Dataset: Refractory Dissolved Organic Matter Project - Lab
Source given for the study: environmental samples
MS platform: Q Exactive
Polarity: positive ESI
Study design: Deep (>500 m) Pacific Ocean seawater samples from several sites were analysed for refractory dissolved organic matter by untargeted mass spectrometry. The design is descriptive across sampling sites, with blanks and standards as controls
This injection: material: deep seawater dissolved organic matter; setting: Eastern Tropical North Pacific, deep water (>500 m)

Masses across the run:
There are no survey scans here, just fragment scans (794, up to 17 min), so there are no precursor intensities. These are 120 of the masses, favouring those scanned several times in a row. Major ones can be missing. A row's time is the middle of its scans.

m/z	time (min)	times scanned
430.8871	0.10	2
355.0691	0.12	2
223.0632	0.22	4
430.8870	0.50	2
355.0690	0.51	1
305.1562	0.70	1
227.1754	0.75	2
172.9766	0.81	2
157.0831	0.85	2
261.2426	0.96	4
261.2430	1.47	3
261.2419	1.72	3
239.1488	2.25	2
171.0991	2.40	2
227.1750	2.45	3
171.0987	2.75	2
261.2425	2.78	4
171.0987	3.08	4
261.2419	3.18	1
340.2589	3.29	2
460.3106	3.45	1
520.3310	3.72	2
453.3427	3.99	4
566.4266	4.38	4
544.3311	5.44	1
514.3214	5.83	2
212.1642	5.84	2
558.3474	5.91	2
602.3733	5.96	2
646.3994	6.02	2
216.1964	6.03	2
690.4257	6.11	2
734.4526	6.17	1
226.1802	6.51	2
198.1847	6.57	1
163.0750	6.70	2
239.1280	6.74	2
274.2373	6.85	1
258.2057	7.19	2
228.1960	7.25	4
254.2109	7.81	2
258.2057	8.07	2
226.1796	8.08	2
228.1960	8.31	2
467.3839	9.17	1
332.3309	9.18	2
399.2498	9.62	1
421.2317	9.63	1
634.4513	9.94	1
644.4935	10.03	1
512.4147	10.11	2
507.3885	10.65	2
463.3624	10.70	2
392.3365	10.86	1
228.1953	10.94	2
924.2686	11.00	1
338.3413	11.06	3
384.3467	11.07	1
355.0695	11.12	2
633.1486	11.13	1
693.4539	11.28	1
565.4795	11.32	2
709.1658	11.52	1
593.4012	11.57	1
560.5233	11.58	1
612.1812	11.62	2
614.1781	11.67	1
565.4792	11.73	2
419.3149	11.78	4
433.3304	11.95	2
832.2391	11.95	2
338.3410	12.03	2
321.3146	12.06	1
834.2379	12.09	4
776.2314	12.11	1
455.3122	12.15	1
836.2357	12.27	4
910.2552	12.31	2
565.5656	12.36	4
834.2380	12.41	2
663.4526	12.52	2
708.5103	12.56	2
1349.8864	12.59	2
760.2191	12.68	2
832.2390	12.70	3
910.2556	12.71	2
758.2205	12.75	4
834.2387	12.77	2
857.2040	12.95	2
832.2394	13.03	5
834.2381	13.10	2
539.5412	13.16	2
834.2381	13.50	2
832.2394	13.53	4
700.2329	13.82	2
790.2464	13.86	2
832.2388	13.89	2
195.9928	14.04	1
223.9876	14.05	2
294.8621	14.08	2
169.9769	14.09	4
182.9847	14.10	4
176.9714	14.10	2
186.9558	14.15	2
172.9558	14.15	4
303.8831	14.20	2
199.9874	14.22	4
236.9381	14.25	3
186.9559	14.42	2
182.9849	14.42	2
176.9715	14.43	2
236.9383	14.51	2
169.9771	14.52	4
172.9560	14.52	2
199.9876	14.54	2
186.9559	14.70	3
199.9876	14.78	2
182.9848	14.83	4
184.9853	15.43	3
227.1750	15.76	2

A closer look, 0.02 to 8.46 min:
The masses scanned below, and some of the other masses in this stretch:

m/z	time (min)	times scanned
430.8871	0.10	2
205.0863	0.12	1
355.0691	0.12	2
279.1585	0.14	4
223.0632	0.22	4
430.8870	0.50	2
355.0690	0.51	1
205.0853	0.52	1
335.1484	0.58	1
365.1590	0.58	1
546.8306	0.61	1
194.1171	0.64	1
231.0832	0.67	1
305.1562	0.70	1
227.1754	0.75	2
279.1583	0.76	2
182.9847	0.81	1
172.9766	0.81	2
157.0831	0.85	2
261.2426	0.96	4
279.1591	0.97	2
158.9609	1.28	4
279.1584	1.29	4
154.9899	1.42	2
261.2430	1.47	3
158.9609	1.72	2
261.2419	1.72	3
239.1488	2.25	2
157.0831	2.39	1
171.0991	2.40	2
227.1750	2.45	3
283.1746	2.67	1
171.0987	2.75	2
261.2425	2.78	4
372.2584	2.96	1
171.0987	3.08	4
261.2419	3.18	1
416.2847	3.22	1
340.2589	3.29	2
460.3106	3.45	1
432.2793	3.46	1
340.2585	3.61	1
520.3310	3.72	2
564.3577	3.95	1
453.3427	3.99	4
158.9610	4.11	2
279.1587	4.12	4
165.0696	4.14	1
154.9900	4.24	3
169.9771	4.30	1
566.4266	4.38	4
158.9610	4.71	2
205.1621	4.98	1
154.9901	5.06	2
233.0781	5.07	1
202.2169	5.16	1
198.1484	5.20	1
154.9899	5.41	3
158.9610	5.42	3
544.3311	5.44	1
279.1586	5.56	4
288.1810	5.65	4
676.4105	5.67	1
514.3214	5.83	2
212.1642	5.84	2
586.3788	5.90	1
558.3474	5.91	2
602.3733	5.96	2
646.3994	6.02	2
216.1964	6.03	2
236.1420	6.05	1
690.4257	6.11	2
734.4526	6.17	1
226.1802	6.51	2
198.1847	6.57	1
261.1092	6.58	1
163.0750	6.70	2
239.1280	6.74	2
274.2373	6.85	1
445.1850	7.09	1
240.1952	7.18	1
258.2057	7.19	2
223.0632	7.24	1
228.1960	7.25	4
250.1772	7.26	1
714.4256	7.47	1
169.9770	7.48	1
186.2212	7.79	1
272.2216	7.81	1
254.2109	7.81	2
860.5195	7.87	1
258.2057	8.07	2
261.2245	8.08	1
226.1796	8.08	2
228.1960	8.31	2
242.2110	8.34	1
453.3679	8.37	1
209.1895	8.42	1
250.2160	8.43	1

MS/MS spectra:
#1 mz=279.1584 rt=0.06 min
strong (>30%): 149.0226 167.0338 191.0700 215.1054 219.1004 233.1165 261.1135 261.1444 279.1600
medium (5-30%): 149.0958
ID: Ion C16H23O4+, likely [M+H]+ of C16H22O4; structure open. Likely class: Benzene and substituted derivatives.
Ranked candidates for C16H22O4 [M+H]+: Octyl hydrogen phthalate, CCCCCCCCOC(=O)c1ccccc1C(=O)O 0.10 | 2-Methyl butyl propyl phthalate, CCCOC(=O)c1ccccc1C(=O)OCC(C)CC 0.04 | di-sec-butyl phthalate, CCC(C)OC(=O)c1ccccc1C(=O)OC(C)CC 0.03 | other 0.83
Peak formulas, by exact mass: 149.0226 = C8H5O3+ | 149.0958 = C10H13O+ | 167.0338 = C8H7O4+ | 191.0700 = C11H11O3+ | 215.1054 = C14H15O2+ | 219.1004 = C13H15O3+ | 233.1165 = C14H17O3+ | 279.1600 = precursor

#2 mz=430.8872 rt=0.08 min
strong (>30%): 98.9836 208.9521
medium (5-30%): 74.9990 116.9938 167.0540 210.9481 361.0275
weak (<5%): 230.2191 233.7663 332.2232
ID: Likely inorganic or metal-containing ion.

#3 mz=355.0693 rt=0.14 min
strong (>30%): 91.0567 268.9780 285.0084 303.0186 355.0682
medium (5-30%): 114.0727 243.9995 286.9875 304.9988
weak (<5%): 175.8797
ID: Likely siloxane background ion. A better scan would help confirm this.

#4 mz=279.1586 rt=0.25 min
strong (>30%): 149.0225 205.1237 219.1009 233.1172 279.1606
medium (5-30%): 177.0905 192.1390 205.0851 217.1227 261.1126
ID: Ion C16H23O4+, likely [M+H]+ of C16H22O4; structure open.

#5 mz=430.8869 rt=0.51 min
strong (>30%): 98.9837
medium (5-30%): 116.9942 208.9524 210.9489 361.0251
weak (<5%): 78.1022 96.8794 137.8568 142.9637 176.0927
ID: Likely inorganic or metal-containing ion.

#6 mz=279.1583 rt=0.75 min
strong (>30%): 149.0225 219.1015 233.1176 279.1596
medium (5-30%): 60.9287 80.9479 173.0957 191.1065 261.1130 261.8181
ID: Ion C16H23O4+, likely [M+H]+ of C16H22O4; structure open. Likely class: Benzene and substituted derivatives.
Ranked candidates for C16H22O4 [M+H]+: Octyl hydrogen phthalate, CCCCCCCCOC(=O)c1ccccc1C(=O)O 0.15 | Diisobutyl phthalate, CC(C)COC(=O)c1ccccc1C(=O)OCC(C)C 0.04 | 2-Methyl butyl propyl phthalate, CCCOC(=O)c1ccccc1C(=O)OCC(C)CC 0.04 | other 0.77
Peak formulas, by exact mass: 149.0225 = C8H5O3+ | 173.0957 = C12H13O+ | 191.1065 = C12H15O2+ | 219.1015 = C13H15O3+ | 279.1596 = precursor

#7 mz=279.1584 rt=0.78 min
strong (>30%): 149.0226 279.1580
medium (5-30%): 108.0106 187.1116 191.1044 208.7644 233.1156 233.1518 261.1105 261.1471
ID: Ion C16H23O4+, likely [M+H]+ of C16H22O4; structure open. Likely class: Benzene and substituted derivatives.
Peak formulas, by exact mass: 149.0226 = C8H5O3+ | 187.1116 = C13H15O+ | 233.1156 = C14H17O3+ | 233.1518 = C15H21O2+ | 261.1471 = C16H21O3+ | 279.1580 = precursor

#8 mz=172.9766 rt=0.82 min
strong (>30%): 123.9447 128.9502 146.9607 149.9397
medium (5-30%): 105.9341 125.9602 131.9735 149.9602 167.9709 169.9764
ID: Likely inorganic or metal-containing ion.

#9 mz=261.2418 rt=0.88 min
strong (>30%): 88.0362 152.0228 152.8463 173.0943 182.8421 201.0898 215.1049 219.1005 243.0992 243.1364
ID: Ion formula probably C15H33O3+. This spectrum alone may not be enough to confirm it.

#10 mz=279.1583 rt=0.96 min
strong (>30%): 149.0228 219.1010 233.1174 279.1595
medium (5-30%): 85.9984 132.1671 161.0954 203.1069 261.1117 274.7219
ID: Ion C16H23O4+, likely [M+H]+ of C16H22O4; structure open.

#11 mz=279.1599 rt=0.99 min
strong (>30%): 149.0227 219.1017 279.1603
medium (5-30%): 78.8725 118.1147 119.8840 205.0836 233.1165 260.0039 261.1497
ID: Ion formula C16H23O4+; adduct and structure open. A better scan would help confirm this.

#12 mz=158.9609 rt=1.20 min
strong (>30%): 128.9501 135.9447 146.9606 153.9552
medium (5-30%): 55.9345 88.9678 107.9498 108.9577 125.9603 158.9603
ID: Likely inorganic or metal-containing ion.

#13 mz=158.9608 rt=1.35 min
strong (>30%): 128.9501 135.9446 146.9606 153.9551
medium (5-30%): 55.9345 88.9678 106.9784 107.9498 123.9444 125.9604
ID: Likely inorganic or metal-containing ion.

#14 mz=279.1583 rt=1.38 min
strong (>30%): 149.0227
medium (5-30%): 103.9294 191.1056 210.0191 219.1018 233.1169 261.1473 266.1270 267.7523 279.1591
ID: Ion C16H23O4+, likely [M+H]+ of C16H22O4; structure open.
Ranked candidates for C16H22O4 [M+H]+: Octyl hydrogen phthalate, CCCCCCCCOC(=O)c1ccccc1C(=O)O 0.17 | Diisobutyl phthalate, CC(C)COC(=O)c1ccccc1C(=O)OCC(C)C 0.04 | other 0.79
Peak formulas, by exact mass: 149.0227 = C8H5O3+ | 191.1056 = C12H15O2+ | 233.1169 = C14H17O3+ | 261.1473 = C16H21O3+ | 279.1591 = precursor

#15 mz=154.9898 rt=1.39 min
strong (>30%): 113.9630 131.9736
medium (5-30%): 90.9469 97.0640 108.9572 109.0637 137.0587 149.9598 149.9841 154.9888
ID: Likely inorganic or metal-containing ion.

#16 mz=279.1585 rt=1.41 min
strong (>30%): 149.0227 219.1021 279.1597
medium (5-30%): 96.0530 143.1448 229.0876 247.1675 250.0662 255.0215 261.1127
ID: Ion C16H23O4+, likely [M+H]+ of C16H22O4; structure open.

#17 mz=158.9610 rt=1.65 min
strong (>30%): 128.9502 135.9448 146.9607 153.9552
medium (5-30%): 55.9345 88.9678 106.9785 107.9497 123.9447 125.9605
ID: Likely inorganic or metal-containing ion.

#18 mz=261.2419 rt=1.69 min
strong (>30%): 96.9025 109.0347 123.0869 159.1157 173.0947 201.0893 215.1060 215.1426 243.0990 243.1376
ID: Ion formula probably C15H33O3+. This spectrum alone may not be enough to confirm it.

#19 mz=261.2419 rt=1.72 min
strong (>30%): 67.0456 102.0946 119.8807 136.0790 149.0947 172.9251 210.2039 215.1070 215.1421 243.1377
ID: Ion formula probably C15H33O3+. This spectrum alone may not be enough to confirm it.

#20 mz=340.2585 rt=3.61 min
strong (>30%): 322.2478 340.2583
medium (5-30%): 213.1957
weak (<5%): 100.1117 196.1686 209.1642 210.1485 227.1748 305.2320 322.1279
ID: Ion C18H34N3O3+, likely [M+H]+ of C18H33N3O3; structure open. Likely class: Lactams.
Ranked candidates for C18H33N3O3 [M+H]+: O=C1CCCCCNC(=O)CCCCC(=O)NCCCCCCN1 (in silico) 0.18 | O=C1CCCCCNC(=O)CCCCCNC(=O)CCCCCN1 0.16 | other 0.66
Peak formulas, by exact mass: 209.1642 = C12H21N2O+ | 213.1957 = C12H25N2O+ | 322.2478 = C18H32N3O2+ | 340.2583 = precursor

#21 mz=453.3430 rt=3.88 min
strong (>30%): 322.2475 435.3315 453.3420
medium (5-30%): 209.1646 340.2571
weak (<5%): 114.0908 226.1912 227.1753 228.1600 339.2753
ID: [M+H]+ of C24H44N4O4; best candidate, uncertain: O=C1CCCCCNC(=O)CCCCCNC(=O)CCCCCNC(=O)CCCCCN1.
Ranked candidates for C24H44N4O4 [M+H]+: O=C1CCCCCNC(=O)CCCCCNC(=O)CCCCCNC(=O)CCCCCN1 0.63 | other 0.37
Peak formulas, by exact mass: 209.1646 = C12H21N2O+ | 226.1912 = C12H24N3O+ | 322.2475 = C18H32N3O2+ | 340.2571 = C18H34N3O3+ | 435.3315 = C24H43N4O3+ | 453.3420 = precursor

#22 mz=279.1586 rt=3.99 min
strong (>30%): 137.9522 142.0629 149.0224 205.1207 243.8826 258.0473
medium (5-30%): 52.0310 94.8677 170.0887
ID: Ion C16H23O4+, likely [M+H]+ of C16H22O4; structure open.

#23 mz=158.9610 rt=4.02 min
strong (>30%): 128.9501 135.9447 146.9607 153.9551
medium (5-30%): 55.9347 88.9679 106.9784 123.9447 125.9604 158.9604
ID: Likely inorganic or metal-containing ion.

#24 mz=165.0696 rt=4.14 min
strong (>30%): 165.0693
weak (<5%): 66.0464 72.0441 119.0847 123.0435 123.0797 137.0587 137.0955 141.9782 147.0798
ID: Low-mass fragments fit 72.0441 C3H6NO+. Formula: undetermined. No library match.

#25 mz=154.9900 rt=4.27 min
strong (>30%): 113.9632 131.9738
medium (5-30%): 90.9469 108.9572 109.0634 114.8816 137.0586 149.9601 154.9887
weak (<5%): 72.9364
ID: Likely inorganic or metal-containing ion.

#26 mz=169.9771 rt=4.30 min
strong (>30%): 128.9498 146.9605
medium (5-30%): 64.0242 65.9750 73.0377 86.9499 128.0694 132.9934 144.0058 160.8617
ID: Likely inorganic or metal-containing ion. A better scan would help confirm this.

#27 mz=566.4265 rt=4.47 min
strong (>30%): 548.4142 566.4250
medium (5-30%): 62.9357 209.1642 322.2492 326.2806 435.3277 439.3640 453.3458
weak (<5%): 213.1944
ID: Ion C30H56N5O5+, likely [M+H]+ of C30H55N5O5; structure open. A better scan would help confirm this.
Ranked candidates for C30H55N5O5 [M+H]+: O=C1CCCCCNC(=O)CCCCCNC(=O)CCCCCNC(=O)CCCCCNC(=O)CCCCCN1 0.32 | other 0.68
Peak formulas, by exact mass: 209.1642 = C12H21N2O+ | 213.1944 = C12H25N2O+ | 322.2492 = C20H34O3+• | 453.3458 = C29H45N2O2+ | 548.4142 = C30H54N5O4+ | 566.4250 = precursor

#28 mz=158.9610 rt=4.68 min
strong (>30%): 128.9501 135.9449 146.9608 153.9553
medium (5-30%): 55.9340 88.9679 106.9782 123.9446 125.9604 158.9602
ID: Likely inorganic or metal-containing ion.

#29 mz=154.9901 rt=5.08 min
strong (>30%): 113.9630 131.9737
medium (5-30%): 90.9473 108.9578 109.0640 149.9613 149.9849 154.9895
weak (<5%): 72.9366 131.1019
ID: Likely inorganic or metal-containing ion.

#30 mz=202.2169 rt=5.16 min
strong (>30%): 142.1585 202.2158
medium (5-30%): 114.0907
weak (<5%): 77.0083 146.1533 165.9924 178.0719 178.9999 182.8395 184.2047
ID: Low-mass fragments fit 142.1585 C9H20N+. Ranked ion formulas (unconfirmed): C12H28NO+ 0.49. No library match.

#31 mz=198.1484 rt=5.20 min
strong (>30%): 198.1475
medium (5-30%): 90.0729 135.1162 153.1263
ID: Ion formula C11H20NO2+; adduct and structure open.
Peak formulas, by exact mass: 135.1162 = C10H15+ | 153.1263 = C10H17O+ | 198.1475 = precursor

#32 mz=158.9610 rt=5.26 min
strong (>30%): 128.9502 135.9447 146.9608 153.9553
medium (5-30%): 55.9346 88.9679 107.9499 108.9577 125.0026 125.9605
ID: Likely inorganic or metal-containing ion.

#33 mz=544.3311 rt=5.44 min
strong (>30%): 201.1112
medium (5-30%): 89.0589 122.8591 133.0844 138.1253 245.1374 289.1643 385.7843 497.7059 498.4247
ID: [M+NH4]+ of C24H46O12; best candidate, uncertain: O=C(CCCCCCC(=O)OCCOCCOCCOCCO)OCCOCCOCCOCCO. A better scan would help confirm this.
Ranked candidates for C24H46O12 [M+NH4]+: O=C(CCCCCCC(=O)OCCOCCOCCOCCO)OCCOCCOCCOCCO 0.56 | other 0.44
Peak formulas, by exact mass: 89.0589 = C4H9O2+ | 133.0844 = C6H13O3+ | 201.1112 = C10H17O4+ | 245.1374 = C12H21O5+ | 289.1643 = C14H25O6+

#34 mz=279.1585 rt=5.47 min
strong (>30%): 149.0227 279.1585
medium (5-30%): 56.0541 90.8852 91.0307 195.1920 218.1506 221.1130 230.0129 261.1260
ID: Ion C16H23O4+, likely [M+H]+ of C16H22O4; structure open.

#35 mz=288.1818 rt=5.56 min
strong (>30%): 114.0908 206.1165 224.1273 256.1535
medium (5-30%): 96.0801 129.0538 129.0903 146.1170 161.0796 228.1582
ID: Low-mass fragments fit 146.1170 C7H16NO2+, 129.0903 C7H13O2+, 114.0908 C6H12NO+, 96.0801 C6H10N+. Formula: undetermined. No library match.

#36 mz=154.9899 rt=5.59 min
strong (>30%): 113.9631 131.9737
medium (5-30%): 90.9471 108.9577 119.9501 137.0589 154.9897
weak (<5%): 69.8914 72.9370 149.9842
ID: Likely inorganic or metal-containing ion.

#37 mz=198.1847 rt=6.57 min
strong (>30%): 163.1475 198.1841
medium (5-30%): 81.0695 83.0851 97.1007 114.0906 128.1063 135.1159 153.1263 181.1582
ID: Ion formula C12H24NO+; adduct and structure open. Possibly formed in the source.
Peak formulas, by exact mass: 81.0695 = C6H9+ | 83.0851 = C6H11+ | 97.1007 = C7H13+ | 114.0906 = C6H12NO+ | 128.1063 = C7H14NO+ | 135.1159 = C10H15+ | 153.1263 = C10H17O+ | 163.1475 = C12H19+ | 181.1582 = C12H21O+ | 198.1841 = precursor

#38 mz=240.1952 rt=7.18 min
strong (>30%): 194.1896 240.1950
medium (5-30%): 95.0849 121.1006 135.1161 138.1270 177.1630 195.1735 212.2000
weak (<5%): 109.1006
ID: Ion formula C14H26NO2+; adduct and structure open.
Peak formulas, by exact mass: 95.0849 = C7H11+ | 109.1006 = C8H13+ | 121.1006 = C9H13+ | 135.1161 = C10H15+ | 138.1270 = C9H16N+ | 177.1630 = C13H21+ | 194.1896 = C13H24N+ | 195.1735 = C13H23O+ | 212.2000 = C13H26NO+ | 240.1950 = precursor

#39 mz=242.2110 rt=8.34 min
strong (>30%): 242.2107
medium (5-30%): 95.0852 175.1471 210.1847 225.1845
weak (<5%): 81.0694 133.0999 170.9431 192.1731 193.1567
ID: Ion C14H28NO2+, likely [M+H]+ of C14H27NO2; structure open.
Ranked candidates for C14H27NO2 [M+H]+: methyl (Z)-13-aminotridec-8-enoate, COC(=O)CCCCCCC=CCCCCN 0.54 | other 0.46
Peak formulas, by exact mass: 81.0694 = C6H9+ | 95.0852 = C7H11+ | 133.0999 = C10H13+ | 175.1471 = C13H19+ | 192.1731 = C13H22N+ | 210.1847 = C13H24NO+ | 225.1845 = C14H25O2+ | 242.2107 = precursor

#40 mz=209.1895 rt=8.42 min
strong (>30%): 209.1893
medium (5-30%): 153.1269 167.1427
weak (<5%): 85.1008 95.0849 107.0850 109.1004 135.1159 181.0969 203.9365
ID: Ion formula C14H25O+; adduct and structure open.
Peak formulas, by exact mass: 85.1008 = C6H13+ | 95.0849 = C7H11+ | 107.0850 = C8H11+ | 109.1004 = C8H13+ | 135.1159 = C10H15+ | 153.1269 = C10H17O+ | 167.1427 = C11H19O+ | 209.1893 = precursor

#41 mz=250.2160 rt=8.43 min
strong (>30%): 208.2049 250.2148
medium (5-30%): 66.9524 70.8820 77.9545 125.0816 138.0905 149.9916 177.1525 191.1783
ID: Ion formula C16H28NO+; adduct and structure open.
Ranked candidates for C16H29NO2 [M+H-H2O]+: 1-(11-butyl-10-hydroxy-1-azaspiro[5.5]undecan-1-yl)ethanone, CCCCC1C(O)CCCC12CCCCN2C(C)=O 0.13 | other 0.87
Peak formulas, by exact mass: 138.0905 = C8H12NO+ | 191.1783 = C14H23+ | 208.2049 = C14H26N+ | 250.2148 = precursor

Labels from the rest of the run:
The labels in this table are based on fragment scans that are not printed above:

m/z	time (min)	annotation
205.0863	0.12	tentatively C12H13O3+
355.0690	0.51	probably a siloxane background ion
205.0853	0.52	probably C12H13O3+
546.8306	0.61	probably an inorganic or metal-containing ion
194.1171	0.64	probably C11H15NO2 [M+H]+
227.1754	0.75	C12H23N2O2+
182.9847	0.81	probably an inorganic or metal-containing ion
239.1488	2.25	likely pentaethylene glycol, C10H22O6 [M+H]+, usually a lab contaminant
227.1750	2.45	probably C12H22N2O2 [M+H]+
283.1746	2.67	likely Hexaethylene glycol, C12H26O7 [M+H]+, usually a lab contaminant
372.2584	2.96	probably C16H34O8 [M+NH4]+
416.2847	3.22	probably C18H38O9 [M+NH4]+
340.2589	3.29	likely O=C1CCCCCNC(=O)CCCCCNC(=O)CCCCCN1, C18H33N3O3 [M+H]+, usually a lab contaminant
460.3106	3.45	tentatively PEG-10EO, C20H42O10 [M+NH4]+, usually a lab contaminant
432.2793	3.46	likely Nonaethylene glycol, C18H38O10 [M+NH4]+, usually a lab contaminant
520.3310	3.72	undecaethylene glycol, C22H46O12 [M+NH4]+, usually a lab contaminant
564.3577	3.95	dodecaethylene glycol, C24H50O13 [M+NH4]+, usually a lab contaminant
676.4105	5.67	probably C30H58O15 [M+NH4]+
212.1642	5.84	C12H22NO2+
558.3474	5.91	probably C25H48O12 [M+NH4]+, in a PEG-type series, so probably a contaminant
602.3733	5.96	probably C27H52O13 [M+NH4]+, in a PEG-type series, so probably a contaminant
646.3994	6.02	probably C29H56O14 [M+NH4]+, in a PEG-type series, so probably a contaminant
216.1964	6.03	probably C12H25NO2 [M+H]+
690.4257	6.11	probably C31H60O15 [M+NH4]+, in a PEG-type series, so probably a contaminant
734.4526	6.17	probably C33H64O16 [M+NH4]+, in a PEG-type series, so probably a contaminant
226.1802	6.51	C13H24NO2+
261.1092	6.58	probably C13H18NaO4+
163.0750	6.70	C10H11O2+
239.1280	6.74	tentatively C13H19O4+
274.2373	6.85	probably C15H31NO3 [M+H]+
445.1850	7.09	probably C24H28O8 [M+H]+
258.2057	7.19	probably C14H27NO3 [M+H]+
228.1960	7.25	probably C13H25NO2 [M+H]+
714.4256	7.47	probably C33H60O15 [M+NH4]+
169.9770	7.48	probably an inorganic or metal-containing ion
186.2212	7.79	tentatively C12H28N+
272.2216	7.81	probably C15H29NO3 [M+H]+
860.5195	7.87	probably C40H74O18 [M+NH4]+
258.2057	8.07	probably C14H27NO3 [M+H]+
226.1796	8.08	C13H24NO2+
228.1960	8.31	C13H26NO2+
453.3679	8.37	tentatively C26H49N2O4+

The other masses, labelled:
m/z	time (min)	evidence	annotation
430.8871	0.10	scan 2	probably an inorganic or metal-containing ion
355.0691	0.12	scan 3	probably a siloxane background ion
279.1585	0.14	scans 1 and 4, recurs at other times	probably C16H22O4 [M+H]+ (perhaps background, or a peak's tail)
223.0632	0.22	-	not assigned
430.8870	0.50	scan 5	probably an inorganic or metal-containing ion
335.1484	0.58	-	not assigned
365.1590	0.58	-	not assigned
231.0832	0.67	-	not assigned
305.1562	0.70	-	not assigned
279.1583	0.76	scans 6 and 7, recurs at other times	probably C16H22O4 [M+H]+ (perhaps background, or a peak's tail)
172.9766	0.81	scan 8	probably an inorganic or metal-containing ion
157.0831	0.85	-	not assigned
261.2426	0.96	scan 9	tentatively C15H33O3+
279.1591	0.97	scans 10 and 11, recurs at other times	probably C16H22O4 [M+H]+ (perhaps background, or a peak's tail)
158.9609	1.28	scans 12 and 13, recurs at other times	probably an inorganic or metal-containing ion (perhaps background, or a peak's tail)
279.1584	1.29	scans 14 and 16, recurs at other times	probably C16H22O4 [M+H]+ (perhaps background, or a peak's tail)
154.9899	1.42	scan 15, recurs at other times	probably an inorganic or metal-containing ion (perhaps background, or a peak's tail)
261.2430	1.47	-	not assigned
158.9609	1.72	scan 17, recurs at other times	probably an inorganic or metal-containing ion (perhaps background, or a peak's tail)
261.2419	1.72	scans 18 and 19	tentatively C15H33O3+
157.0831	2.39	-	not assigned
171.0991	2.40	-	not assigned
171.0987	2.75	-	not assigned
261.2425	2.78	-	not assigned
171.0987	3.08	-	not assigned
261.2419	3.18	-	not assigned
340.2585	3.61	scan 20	probably C18H33N3O3 [M+H]+
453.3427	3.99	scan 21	tentatively O=C1CCCCCNC(=O)CCCCCNC(=O)CCCCCNC(=O)CCCCCN1, C24H44N4O4 [M+H]+, usually a lab contaminant
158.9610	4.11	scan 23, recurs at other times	probably an inorganic or metal-containing ion (perhaps background, or a peak's tail)
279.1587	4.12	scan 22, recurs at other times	probably C16H22O4 [M+H]+ (perhaps background, or a peak's tail)
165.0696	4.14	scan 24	not assigned
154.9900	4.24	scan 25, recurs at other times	probably an inorganic or metal-containing ion (perhaps background, or a peak's tail)
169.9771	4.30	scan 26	probably an inorganic or metal-containing ion
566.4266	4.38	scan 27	probably C30H55N5O5 [M+H]+
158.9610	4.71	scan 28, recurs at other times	probably an inorganic or metal-containing ion (perhaps background, or a peak's tail)
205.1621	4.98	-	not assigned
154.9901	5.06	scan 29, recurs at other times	probably an inorganic or metal-containing ion (perhaps background, or a peak's tail)
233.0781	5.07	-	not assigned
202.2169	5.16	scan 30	not assigned
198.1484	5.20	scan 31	C11H20NO2+
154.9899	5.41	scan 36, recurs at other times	probably an inorganic or metal-containing ion (perhaps background, or a peak's tail)
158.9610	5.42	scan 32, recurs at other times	probably an inorganic or metal-containing ion (perhaps background, or a peak's tail)
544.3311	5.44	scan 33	tentatively O=C(CCCCCCC(=O)OCCOCCOCCOCCO)OCCOCCOCCOCCO, C24H46O12 [M+NH4]+, usually a lab contaminant
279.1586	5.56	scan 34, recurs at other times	probably C16H22O4 [M+H]+ (perhaps background, or a peak's tail)
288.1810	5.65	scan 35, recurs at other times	not assigned (perhaps background, or a peak's tail)
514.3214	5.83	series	likely an ethoxylated polymer, one of a series 44.026 Da apart in neutral mass
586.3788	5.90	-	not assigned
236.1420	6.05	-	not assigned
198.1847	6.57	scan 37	C12H24NO+
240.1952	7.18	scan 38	C14H26NO2+
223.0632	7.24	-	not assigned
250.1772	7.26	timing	probably [M+Na]+ of the molecule that gives 228.1960 (C13H25NO2)
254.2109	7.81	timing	probably [M+H-H2O]+ of the molecule that gives 272.2216 (C15H29NO3)
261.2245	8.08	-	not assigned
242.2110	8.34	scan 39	probably C14H27NO2 [M+H]+
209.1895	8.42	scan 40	C14H25O+
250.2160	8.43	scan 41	C16H28NO+

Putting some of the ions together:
- At 7.25 min, 2 masses probably come from one molecule, C13H25NO2: 228.1960 [M+H]+ and 250.1772 [M+Na]+.
- At 7.81 min, 2 masses probably come from one molecule, C15H29NO3: 272.2216 [M+H]+ and 254.2109 [M+H-H2O]+.